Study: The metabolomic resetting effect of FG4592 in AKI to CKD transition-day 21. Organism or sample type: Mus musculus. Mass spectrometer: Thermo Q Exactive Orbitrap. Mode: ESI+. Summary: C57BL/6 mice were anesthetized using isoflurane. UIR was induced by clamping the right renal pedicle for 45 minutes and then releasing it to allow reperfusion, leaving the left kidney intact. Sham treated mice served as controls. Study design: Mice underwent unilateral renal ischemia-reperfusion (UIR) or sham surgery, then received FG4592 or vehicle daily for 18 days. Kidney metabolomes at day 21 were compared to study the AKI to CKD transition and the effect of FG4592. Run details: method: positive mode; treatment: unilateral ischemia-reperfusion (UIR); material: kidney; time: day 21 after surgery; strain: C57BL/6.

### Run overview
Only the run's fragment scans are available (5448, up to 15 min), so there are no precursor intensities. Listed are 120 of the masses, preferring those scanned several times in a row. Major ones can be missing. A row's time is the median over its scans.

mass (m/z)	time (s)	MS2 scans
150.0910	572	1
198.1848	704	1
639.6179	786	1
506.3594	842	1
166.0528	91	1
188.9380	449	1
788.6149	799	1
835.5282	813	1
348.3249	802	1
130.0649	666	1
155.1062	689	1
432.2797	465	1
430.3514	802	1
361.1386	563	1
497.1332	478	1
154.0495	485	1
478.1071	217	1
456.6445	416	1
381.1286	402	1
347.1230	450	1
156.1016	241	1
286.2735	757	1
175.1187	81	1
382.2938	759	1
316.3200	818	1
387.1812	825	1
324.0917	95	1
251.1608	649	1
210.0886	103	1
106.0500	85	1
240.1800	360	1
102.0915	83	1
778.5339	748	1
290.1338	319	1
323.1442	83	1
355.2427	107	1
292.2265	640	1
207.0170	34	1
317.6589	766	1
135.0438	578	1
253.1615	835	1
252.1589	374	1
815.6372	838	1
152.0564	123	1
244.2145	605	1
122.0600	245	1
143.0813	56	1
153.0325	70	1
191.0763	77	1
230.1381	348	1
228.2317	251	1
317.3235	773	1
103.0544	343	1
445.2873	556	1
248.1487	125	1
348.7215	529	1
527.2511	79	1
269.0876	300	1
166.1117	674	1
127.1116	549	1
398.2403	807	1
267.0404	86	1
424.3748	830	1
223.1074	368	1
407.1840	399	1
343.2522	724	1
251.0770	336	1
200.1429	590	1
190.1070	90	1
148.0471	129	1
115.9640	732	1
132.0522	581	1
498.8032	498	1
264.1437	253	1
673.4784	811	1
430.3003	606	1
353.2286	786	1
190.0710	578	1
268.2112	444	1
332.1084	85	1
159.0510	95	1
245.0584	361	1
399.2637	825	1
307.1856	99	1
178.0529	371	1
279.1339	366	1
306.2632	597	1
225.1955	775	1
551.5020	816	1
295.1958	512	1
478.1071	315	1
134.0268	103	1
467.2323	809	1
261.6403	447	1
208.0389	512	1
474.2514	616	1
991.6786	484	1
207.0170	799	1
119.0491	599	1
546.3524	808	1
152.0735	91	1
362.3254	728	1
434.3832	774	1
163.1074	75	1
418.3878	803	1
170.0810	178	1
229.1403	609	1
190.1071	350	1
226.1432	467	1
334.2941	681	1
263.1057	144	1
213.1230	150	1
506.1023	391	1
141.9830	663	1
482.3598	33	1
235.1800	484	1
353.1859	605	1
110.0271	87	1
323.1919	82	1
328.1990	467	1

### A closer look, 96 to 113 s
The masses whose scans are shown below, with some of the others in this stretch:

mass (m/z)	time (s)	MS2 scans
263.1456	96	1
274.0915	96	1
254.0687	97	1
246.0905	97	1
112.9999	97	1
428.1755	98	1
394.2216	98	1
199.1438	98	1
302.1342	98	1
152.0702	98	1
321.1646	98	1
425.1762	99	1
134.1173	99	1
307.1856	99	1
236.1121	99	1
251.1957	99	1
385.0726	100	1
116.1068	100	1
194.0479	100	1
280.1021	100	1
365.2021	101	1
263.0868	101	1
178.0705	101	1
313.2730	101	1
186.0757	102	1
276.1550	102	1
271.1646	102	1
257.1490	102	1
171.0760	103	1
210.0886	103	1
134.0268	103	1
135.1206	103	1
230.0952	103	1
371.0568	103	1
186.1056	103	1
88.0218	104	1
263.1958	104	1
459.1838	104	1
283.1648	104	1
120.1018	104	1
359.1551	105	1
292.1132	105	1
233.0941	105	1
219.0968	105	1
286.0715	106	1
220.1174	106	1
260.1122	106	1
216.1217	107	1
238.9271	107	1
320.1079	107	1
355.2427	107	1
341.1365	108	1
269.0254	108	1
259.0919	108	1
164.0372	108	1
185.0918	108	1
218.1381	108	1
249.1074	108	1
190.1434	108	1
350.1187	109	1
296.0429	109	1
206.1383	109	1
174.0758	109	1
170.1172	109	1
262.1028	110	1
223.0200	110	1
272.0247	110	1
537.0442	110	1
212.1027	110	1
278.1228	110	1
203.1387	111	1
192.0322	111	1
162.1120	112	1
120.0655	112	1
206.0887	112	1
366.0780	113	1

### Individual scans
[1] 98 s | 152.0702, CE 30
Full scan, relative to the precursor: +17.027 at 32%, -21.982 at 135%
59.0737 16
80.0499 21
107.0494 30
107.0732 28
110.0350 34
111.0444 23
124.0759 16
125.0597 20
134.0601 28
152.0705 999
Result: Composition C8H10NO2+; not identified further. (p = 0.99).
Peaks: 152.0705 precursor; 134.0601 C8H8NO+; 125.0597 C7H9O2+; 124.0759 C7H10NO+; 111.0444 C6H7O2+; 107.0732 C7H9N+•; 107.0494 C7H7O+; 80.0499 C5H6N+

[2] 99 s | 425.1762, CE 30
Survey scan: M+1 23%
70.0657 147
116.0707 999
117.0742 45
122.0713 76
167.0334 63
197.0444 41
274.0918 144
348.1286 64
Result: Ion formula probably C16H29N2O11+. (p = 0.73).
Peaks: 348.1286 C14H22NO9+; 274.0918 C11H16NO7+; 197.0444 C9H9O5+; 167.0334 C8H7O4+; 116.0707 C5H10NO2+; 70.0657 C4H8N+

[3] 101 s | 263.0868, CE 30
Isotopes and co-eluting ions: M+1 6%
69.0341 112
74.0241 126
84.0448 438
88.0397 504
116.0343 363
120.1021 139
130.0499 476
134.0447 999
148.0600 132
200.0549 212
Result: Tentatively Glutamylaspartate, NC(CCC(=O)NC(CC(=O)O)C(=O)O)C(=O)O (C9H14N2O7, [M+H]+). (p = 0.64). Likely class: Carboxylic acids and derivatives.
Candidates for C9H14N2O7 [M+H]+, with the chance of each: Glutamylaspartate, NC(CCC(=O)NC(CC(=O)O)C(=O)O)C(=O)O 64%; other 36%
Peaks: 200.0549 C8H10NO5+; 148.0600 C5H10NO4+; 134.0447 C4H8NO4+; 130.0499 C5H8NO3+; 116.0343 C4H6NO3+; 88.0397 C3H6NO2+; 84.0448 C4H6NO+; 74.0241 C2H4NO2+; 69.0341 C4H5O+

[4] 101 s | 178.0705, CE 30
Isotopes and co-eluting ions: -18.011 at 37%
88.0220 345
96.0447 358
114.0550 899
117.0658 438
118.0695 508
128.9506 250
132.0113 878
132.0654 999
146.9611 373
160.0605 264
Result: C6H12NO5+; most likely C6H11NO5 as [M+H]+. No structure assigned.

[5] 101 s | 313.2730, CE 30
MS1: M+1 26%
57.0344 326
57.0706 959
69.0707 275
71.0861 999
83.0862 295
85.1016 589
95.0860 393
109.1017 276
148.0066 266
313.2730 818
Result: Likely the lipid MG 16:0 (C19H38O4, [M+H-H2O]+). (p = 0.89).
Peaks: 313.2730 precursor; 109.1017 C8H13+; 95.0860 C7H11+; 85.1016 C6H13+; 83.0862 C6H11+; 71.0861 C5H11+; 69.0707 C5H9+; 57.0706 C4H9+; 57.0344 C3H5O+

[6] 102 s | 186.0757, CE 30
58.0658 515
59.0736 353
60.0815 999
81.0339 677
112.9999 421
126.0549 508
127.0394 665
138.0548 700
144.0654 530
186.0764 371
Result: Composition C8H12NO4+; not identified further. Possibly formed in the source. (p = 0.95) The spectrum may be mixed.
Peaks: 186.0764 precursor; 144.0654 C6H10NO3+; 138.0548 C7H8NO2+; 127.0394 C6H7O3+; 126.0549 C6H8NO2+; 81.0339 C5H5O+; 58.0658 C3H8N+

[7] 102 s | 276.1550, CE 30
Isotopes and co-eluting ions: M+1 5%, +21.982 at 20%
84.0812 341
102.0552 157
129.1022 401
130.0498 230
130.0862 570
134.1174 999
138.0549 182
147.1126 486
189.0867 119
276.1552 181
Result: C11H22N3O5+; most likely C11H21N3O5 as [M+H]+. No structure assigned. (p = 0.97).
Candidates for C11H21N3O5 [M+H]+, with the chance of each: gamma-Glutamyllysine, NCCCCC(NC(=O)CCC(N)C(=O)O)C(=O)O 18%; CC(=O)NC(CO)C(=O)NC(CCCCN)C(=O)O (in silico) 5%; H-Glu-Lys-OH, NCCCCC(NC(=O)C(N)CCC(=O)O)C(=O)O 5%; lysylglutamic acid, NCCCCC(N)C(=O)NC(CCC(=O)O)C(=O)O 4%; other 68%
Peaks: 276.1552 precursor; 189.0867 C7H13N2O4+; 147.1126 C6H15N2O2+; 138.0549 C7H8NO2+; 134.1174 C6H16NO2+; 130.0862 C6H12NO2+; 130.0498 C5H8NO3+; 129.1022 C6H13N2O+; 102.0552 C4H8NO2+; 84.0812 C5H10N+

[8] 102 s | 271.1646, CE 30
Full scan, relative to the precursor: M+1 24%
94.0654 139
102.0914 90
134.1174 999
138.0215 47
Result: Ion formula probably C13H23N2O4+. (p = 0.58).
Peaks: 134.1174 C6H16NO2+; 102.0914 C5H12NO+; 94.0654 C6H8N+

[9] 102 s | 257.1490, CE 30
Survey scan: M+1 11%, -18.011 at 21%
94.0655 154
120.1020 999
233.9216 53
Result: Ion formula probably C12H21N2O4+. Another ion of the same compound would help confirm this. (p = 0.85).
Peaks: 120.1020 C5H14NO2+; 94.0655 C6H8N+

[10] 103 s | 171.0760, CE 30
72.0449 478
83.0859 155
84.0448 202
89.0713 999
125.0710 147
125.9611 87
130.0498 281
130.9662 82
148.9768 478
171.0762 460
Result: Tentatively Aceglutamide, CC(=O)NC(CCC(N)=O)C(=O)O (C7H12N2O4, [M+H-H2O]+). (p = 0.52) The spectrum may be mixed.
Candidates for C7H12N2O4 [M+H-H2O]+, with the chance of each: Aceglutamide, CC(=O)NC(CCC(N)=O)C(=O)O 52%; other 48%
Peaks: 171.0762 precursor; 130.0498 C5H8NO3+; 125.0710 C6H9N2O+; 89.0713 C3H9N2O+; 84.0448 C4H6NO+; 83.0859 C6H11+; 72.0449 C3H6NO+

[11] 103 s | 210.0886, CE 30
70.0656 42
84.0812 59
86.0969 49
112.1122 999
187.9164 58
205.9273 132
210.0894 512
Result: Ion formula probably C7H17NO4P+. (p = 0.66).
Candidates for C7H16NO4P [M+H]+, with the chance of each: 2-(cyclopentylamino)ethyl dihydrogen phosphate, O=P(O)(O)OCCNC1CCCC1 7%; 2-piperidin-1-ylethyl dihydrogen phosphate, O=P(O)(O)OCCN1CCCCC1 (in silico) 3%; other 90%
Peaks: 210.0894 precursor; 112.1122 C7H14N+; 86.0969 C5H12N+; 84.0812 C5H10N+; 70.0656 C4H8N+

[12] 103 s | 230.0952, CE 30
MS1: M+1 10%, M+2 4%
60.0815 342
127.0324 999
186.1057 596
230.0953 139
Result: Putatively Ergothioneine (C9H16N3O2S, [M]+): C[N+](C)(C)C(Cc1c[nH]c(=S)[nH]1)C(=O)O. (Organic acids and derivatives / Carboxylic acids and derivatives).
Peaks: 230.0953 precursor; 186.1057 C8H16N3S+; 127.0324 C5H7N2S+; 60.0815 C3H10N+ protonated trimethylamine

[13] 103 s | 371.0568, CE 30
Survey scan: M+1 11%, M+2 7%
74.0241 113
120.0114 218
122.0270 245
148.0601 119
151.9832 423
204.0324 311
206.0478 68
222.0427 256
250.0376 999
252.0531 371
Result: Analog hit: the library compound | CC(NC(CSSCC(N)C(=O)O)C(=O)O)C(=O)O | [M+H]+ | delta +58.0055 | +C2H2O2. So [M+H]+ of C11H18N2O8S2. Treat the relationship as a lead only.
Peaks: 252.0531 C8H14NO6S+; 250.0376 C8H12NO6S+; 206.0478 C7H12NO4S+; 204.0324 C7H10NO4S+; 148.0601 C5H10NO4+; 122.0270 C3H8NO2S+; 120.0114 C3H6NO2S+; 74.0241 C2H4NO2+

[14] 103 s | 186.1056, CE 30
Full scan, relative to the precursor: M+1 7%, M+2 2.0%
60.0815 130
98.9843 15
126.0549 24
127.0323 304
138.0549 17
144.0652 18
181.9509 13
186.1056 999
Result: Composition C8H16N3S+; not identified further. Possibly formed in the source. (p = 0.98).
Peaks: 186.1056 precursor; 127.0323 C5H7N2S+; 60.0815 C3H10N+

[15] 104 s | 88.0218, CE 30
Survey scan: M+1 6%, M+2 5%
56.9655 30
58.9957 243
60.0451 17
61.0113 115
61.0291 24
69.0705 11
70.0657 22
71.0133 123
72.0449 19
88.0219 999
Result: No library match. No confident formula. Mass differences fit HCN to 61.0113.

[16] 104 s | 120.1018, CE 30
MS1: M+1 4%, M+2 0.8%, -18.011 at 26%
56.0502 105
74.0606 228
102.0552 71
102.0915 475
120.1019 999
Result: Composition C5H14NO2+; not identified further. (p = 0.99).
Peaks: 120.1019 precursor; 102.0915 C5H12NO+; 74.0606 C3H8NO+; 56.0502 C3H6N+

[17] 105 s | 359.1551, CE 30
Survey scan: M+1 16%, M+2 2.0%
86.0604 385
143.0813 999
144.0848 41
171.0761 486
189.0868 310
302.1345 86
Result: C14H23N4O7+; most likely C14H22N4O7 as [M+H]+. No structure assigned. (p = 1.00). Likely class: Carboxylic acids and derivatives.
Candidates for C14H22N4O7 [M+H]+, with the chance of each: NCC(=O)N1CC(O)CC1C(=O)N1CC(O)CC1C(=O)NCC(=O)O (in silico) 17%; other 83%
Peaks: 302.1345 C12H20N3O6+; 189.0868 C7H13N2O4+; 171.0761 C7H11N2O3+; 143.0813 C6H11N2O2+; 86.0604 C4H8NO+

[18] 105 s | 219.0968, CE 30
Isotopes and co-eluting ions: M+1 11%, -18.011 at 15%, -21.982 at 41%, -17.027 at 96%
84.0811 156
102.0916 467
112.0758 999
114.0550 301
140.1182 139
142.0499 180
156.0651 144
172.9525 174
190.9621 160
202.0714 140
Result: C8H15N2O5+; most likely C8H14N2O5 as [M+H]+. No structure assigned. (p = 0.89). Likely class: Carboxylic acids and derivatives.
Peaks: 202.0714 C8H12NO5+; 156.0651 C7H10NO3+; 142.0499 C6H8NO3+; 114.0550 C5H8NO2+; 112.0758 C6H10NO+; 102.0916 C5H12NO+; 84.0811 C5H10N+

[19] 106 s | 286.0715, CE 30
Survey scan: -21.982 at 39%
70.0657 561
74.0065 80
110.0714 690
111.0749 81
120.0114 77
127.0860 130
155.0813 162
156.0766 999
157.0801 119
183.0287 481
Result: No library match. No confident formula. Small ions: 156.0766 C6H10N3O2+, 155.0813 C7H11N2O2+, 110.0714 C5H8N3+, 70.0657 C4H8N+.

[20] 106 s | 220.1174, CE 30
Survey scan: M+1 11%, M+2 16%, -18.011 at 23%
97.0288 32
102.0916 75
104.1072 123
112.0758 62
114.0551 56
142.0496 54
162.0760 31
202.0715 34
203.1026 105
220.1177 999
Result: Composition C9H18NO5+; not identified further. (p = 0.99).
Peaks: 220.1177 precursor; 162.0760 C6H12NO4+; 142.0496 C6H8NO3+; 114.0551 C5H8NO2+; 112.0758 C6H10NO+; 104.1072 C5H14NO+; 102.0916 C5H12NO+; 97.0288 C5H5O2+

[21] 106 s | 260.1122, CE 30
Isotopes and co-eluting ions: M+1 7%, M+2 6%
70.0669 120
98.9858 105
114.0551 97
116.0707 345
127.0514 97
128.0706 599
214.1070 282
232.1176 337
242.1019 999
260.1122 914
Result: Composition C11H18NO6+; not identified further. (p = 1.00). Likely class: Carboxylic acids and derivatives.
Candidates for C11H19NO7 [M+H-H2O]+, with the chance of each: O=C(CN1CCCC1C(=O)O)C(O)C(O)C(O)CO 34%; N-(1-Deoxy-1-fructosyl)proline, O=C(O)C1CCCN1CC1(O)OC(CO)C(O)C1O 8%; other 58%
Peaks: 260.1122 precursor; 242.1019 C11H16NO5+; 232.1176 C10H18NO5+; 214.1070 C10H16NO4+; 128.0706 C6H10NO2+; 116.0707 C5H10NO2+; 114.0551 C5H8NO2+

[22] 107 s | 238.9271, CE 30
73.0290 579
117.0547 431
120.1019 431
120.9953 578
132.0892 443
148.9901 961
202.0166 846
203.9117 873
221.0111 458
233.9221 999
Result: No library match. No confident formula.

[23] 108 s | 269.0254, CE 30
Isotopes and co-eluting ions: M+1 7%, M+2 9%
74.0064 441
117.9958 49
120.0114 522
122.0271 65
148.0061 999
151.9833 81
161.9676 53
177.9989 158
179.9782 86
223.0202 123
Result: Composition C7H13N2O5S2+; not identified further. (p = 1.00). Likely class: Carboxylic acids and derivatives.
Peaks: 223.0202 C6H11N2O3S2+; 179.9782 C4H6NO3S2+; 177.9989 C5H8NO2S2+; 161.9676 C4H4NO2S2+; 151.9833 C3H6NO2S2+; 148.0061 C4H6NO3S+; 122.0271 C3H8NO2S+; 120.0114 C3H6NO2S+; 117.9958 C3H4NO2S+; 74.0064 C2H4NS+

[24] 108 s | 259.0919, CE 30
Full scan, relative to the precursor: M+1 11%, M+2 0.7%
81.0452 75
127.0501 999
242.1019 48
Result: Composition C10H15N2O6+; not identified further. (p = 1.00).
Peaks: 127.0501 C5H7N2O2+; 81.0452 C4H5N2+

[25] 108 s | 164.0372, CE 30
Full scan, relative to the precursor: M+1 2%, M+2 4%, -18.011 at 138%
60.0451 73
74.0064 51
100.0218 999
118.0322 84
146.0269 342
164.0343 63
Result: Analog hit: 3-hydroxypropionyl glycine | O=C(O)CNC(=O)CCO | [M+H]+ | delta +15.9772 | +S -O. Likely C5H9NO3S, observed as [M+H]+. The link is tentative.
Peaks: 146.0269 C5H8NO2S+; 118.0322 C4H8NOS+; 100.0218 C4H6NS+

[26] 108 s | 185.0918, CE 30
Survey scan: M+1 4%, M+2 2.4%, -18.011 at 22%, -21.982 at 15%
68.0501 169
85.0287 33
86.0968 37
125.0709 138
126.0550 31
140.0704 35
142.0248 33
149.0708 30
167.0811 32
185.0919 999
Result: Composition C8H13N2O3+; not identified further. (p = 0.99).
Peaks: 185.0919 precursor; 167.0811 C8H11N2O2+; 149.0708 C8H9N2O+; 140.0704 C7H10NO2+; 126.0550 C6H8NO2+; 125.0709 C6H9N2O+; 86.0968 C5H12N+; 85.0287 C4H5O2+; 68.0501 C4H6N+

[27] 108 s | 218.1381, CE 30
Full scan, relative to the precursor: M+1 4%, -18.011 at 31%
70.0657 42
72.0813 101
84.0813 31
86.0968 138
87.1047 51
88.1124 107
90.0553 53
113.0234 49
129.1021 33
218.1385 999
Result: Composition C10H20NO4+; not identified further. (p = 0.99). Likely class: Carboxylic acids and derivatives.
Peaks: 218.1385 precursor; 113.0234 C5H5O3+; 90.0553 C3H8NO2+; 88.1124 C5H14N+; 86.0968 C5H12N+; 84.0813 C5H10N+; 72.0813 C4H10N+; 70.0657 C4H8N+

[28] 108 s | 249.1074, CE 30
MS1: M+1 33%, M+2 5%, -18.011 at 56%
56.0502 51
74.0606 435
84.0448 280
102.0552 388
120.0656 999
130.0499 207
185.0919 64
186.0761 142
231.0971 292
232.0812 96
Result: C9H16N2O6, [M+H]+: Glu-Thr or an isomer (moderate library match). CC(O)C(NC(=O)C(N)CCC(=O)O)C(=O)O. (Organic acids and derivatives > Carboxylic acids and derivatives).
Peaks: 231.0971 C9H15N2O5+; 185.0919 C8H13N2O3+; 130.0499 C5H8NO3+; 120.0656 C4H10NO3+; 102.0552 C4H8NO2+; 84.0448 C4H6NO+; 74.0606 C3H8NO+; 56.0502 C3H6N+

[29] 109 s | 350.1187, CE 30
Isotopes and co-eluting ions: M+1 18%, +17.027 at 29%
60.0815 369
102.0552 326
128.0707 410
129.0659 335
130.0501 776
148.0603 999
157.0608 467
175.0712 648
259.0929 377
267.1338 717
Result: C12H20N3O9+; most likely C12H19N3O9 as [M+H]+. No structure assigned. (p = 0.96).
Peaks: 259.0929 C10H15N2O6+; 175.0712 C6H11N2O4+; 157.0608 C6H9N2O3+; 148.0603 C5H10NO4+; 130.0501 C5H8NO3+; 129.0659 C5H9N2O2+; 128.0707 C6H10NO2+; 102.0552 C4H8NO2+; 60.0815 C3H10N+

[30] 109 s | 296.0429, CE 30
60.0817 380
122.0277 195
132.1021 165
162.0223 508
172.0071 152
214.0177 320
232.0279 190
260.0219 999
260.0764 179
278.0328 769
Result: Ion formula probably C9H14NO8S+. (p = 0.57).
Peaks: 278.0328 C9H12NO7S+; 260.0219 C9H10NO6S+; 232.0279 C8H10NO5S+; 214.0177 C8H8NO4S+; 172.0071 C6H6NO3S+; 162.0223 C5H8NO3S+; 132.1021 C6H14NO2+; 122.0277 C3H8NO2S+; 60.0817 C3H10N+

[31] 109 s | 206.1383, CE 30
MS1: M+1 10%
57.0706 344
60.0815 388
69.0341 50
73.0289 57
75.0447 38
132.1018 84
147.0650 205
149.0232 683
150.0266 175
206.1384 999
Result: Composition C9H20NO4+; not identified further. (p = 1.00).
Candidates for C9H20NO4 [M]+, with the chance of each: C[N+](C)(C)CCC(=O)OCC(O)CO (in silico) 10%; COC(=O)CC(O)C(O)C[N+](C)(C)C (in silico) 7%; other 83%
Peaks: 206.1384 precursor; 147.0650 C6H11O4+; 132.1018 C6H14NO2+; 75.0447 C3H7O2+; 73.0289 C3H5O2+; 69.0341 C4H5O+; 60.0815 C3H10N+; 57.0706 C4H9+

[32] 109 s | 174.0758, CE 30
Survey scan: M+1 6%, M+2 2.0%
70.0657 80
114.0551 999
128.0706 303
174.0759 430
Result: C7H12NO4+; most likely C7H11NO4 as [M+H]+. No structure assigned. (p = 0.93).
Peaks: 174.0759 precursor; 128.0706 C6H10NO2+; 114.0551 C5H8NO2+; 70.0657 C4H8N+

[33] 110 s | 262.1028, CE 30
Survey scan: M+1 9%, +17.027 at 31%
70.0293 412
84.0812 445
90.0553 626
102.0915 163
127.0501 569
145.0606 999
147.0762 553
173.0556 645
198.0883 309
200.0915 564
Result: C9H16N3O6+; most likely C9H15N3O6 as [M+H]+. No structure assigned. (p = 0.99).
Peaks: 198.0883 C8H12N3O3+; 173.0556 C6H9N2O4+; 147.0762 C5H11N2O3+; 145.0606 C5H9N2O3+; 127.0501 C5H7N2O2+; 102.0915 C5H12NO+; 90.0553 C3H8NO2+; 84.0812 C5H10N+; 70.0293 C3H4NO+

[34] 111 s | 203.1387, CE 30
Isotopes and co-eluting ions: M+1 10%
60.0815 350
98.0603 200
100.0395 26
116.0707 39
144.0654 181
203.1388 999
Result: Composition C9H19N2O3+; not identified further. (p = 1.00). Likely class: Carboxylic acids and derivatives.
Peaks: 203.1388 precursor; 144.0654 C6H10NO3+; 116.0707 C5H10NO2+; 100.0395 C4H6NO2+; 98.0603 C5H8NO+; 60.0815 C3H10N+

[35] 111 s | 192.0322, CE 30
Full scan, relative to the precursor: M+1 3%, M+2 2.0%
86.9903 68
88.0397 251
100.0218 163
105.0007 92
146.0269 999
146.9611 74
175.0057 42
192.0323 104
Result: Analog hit: a known compound | O=C(O)CC(NCCS)C(=O)O | [M+H]+ | delta -2.0157 | -H2. Ion C6H10NO4S+, neutral C6H9NO4S. Likely change: two fewer hydrogens (one more ring or double bond). The scaffold is a hypothesis.
Peaks: 192.0323 precursor; 146.0269 C5H8NO2S+; 105.0007 C3H5O2S+; 100.0218 C4H6NS+; 88.0397 C3H6NO2+; 86.9903 C3H3OS+

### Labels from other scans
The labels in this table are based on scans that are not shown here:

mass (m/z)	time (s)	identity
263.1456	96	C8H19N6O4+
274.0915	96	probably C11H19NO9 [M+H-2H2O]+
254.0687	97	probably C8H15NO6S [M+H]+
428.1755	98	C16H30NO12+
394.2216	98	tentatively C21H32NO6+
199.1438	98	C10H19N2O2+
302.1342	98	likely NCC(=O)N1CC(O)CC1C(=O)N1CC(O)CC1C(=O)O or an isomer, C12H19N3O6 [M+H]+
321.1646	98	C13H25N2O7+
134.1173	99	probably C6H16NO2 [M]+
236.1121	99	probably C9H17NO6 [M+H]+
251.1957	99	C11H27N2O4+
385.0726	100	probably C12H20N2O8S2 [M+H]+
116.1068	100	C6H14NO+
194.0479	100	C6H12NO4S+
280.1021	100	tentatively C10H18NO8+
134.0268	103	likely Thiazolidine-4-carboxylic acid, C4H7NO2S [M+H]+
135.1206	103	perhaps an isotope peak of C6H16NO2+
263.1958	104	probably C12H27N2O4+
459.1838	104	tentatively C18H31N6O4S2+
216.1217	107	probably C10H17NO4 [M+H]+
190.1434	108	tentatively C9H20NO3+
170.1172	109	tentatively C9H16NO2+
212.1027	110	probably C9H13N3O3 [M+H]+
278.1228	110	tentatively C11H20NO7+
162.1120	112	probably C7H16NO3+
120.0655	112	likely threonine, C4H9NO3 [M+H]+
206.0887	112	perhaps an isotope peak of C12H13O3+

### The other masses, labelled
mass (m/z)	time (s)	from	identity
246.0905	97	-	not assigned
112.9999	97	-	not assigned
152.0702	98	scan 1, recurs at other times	C8H10NO2+ (perhaps background, or a peak's tail)
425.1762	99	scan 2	tentatively C16H29N2O11+
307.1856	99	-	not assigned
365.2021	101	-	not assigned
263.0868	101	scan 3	tentatively Glutamylaspartate, C9H14N2O7 [M+H]+
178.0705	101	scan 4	probably C6H11NO5 [M+H]+
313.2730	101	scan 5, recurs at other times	likely MG 16:0, C19H38O4 [M+H-H2O]+ (perhaps background, or a peak's tail)
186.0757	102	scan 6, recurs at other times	C8H12NO4+ (the spectrum may be mixed) (perhaps background, or a peak's tail)
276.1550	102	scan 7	probably C11H21N3O5 [M+H]+
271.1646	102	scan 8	tentatively C13H23N2O4+
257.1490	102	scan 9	tentatively C12H21N2O4+
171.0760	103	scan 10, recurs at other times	tentatively Aceglutamide, C7H12N2O4 [M+H-H2O]+ (the spectrum may be mixed) (perhaps background, or a peak's tail)
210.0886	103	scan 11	tentatively C7H17NO4P+
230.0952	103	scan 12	putatively Ergothioneine, C9H16N3O2S [M]+
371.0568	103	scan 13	probably C11H18N2O8S2 [M+H]+
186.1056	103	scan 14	probably C8H16N3S+
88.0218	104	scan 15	not assigned
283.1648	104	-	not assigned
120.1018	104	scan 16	C5H14NO2+
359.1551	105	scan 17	probably C14H22N4O7 [M+H]+
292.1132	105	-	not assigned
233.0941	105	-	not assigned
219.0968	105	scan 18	probably C8H14N2O5 [M+H]+
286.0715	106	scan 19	not assigned
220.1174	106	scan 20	C9H18NO5+
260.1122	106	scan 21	C11H18NO6+
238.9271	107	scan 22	not assigned
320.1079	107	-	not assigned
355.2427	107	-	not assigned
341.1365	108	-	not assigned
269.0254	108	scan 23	C7H13N2O5S2+
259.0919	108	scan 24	C10H15N2O6+
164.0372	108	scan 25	probably C5H9NO3S [M+H]+
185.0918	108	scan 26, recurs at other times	C8H13N2O3+ (perhaps background, or a peak's tail)
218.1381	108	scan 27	C10H20NO4+
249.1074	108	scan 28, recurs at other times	tentatively Glu-Thr or an isomer, C9H16N2O6 [M+H]+ (perhaps background, or a peak's tail)
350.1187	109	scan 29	probably C12H19N3O9 [M+H]+
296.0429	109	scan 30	tentatively C9H14NO8S+
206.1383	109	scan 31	C9H20NO4+
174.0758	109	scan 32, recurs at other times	probably C7H11NO4 [M+H]+ (perhaps background, or a peak's tail)
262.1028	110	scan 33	probably C9H15N3O6 [M+H]+
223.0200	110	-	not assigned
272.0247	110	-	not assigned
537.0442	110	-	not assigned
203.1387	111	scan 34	C9H19N2O3+
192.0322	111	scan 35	probably C6H9NO4S [M+H]+
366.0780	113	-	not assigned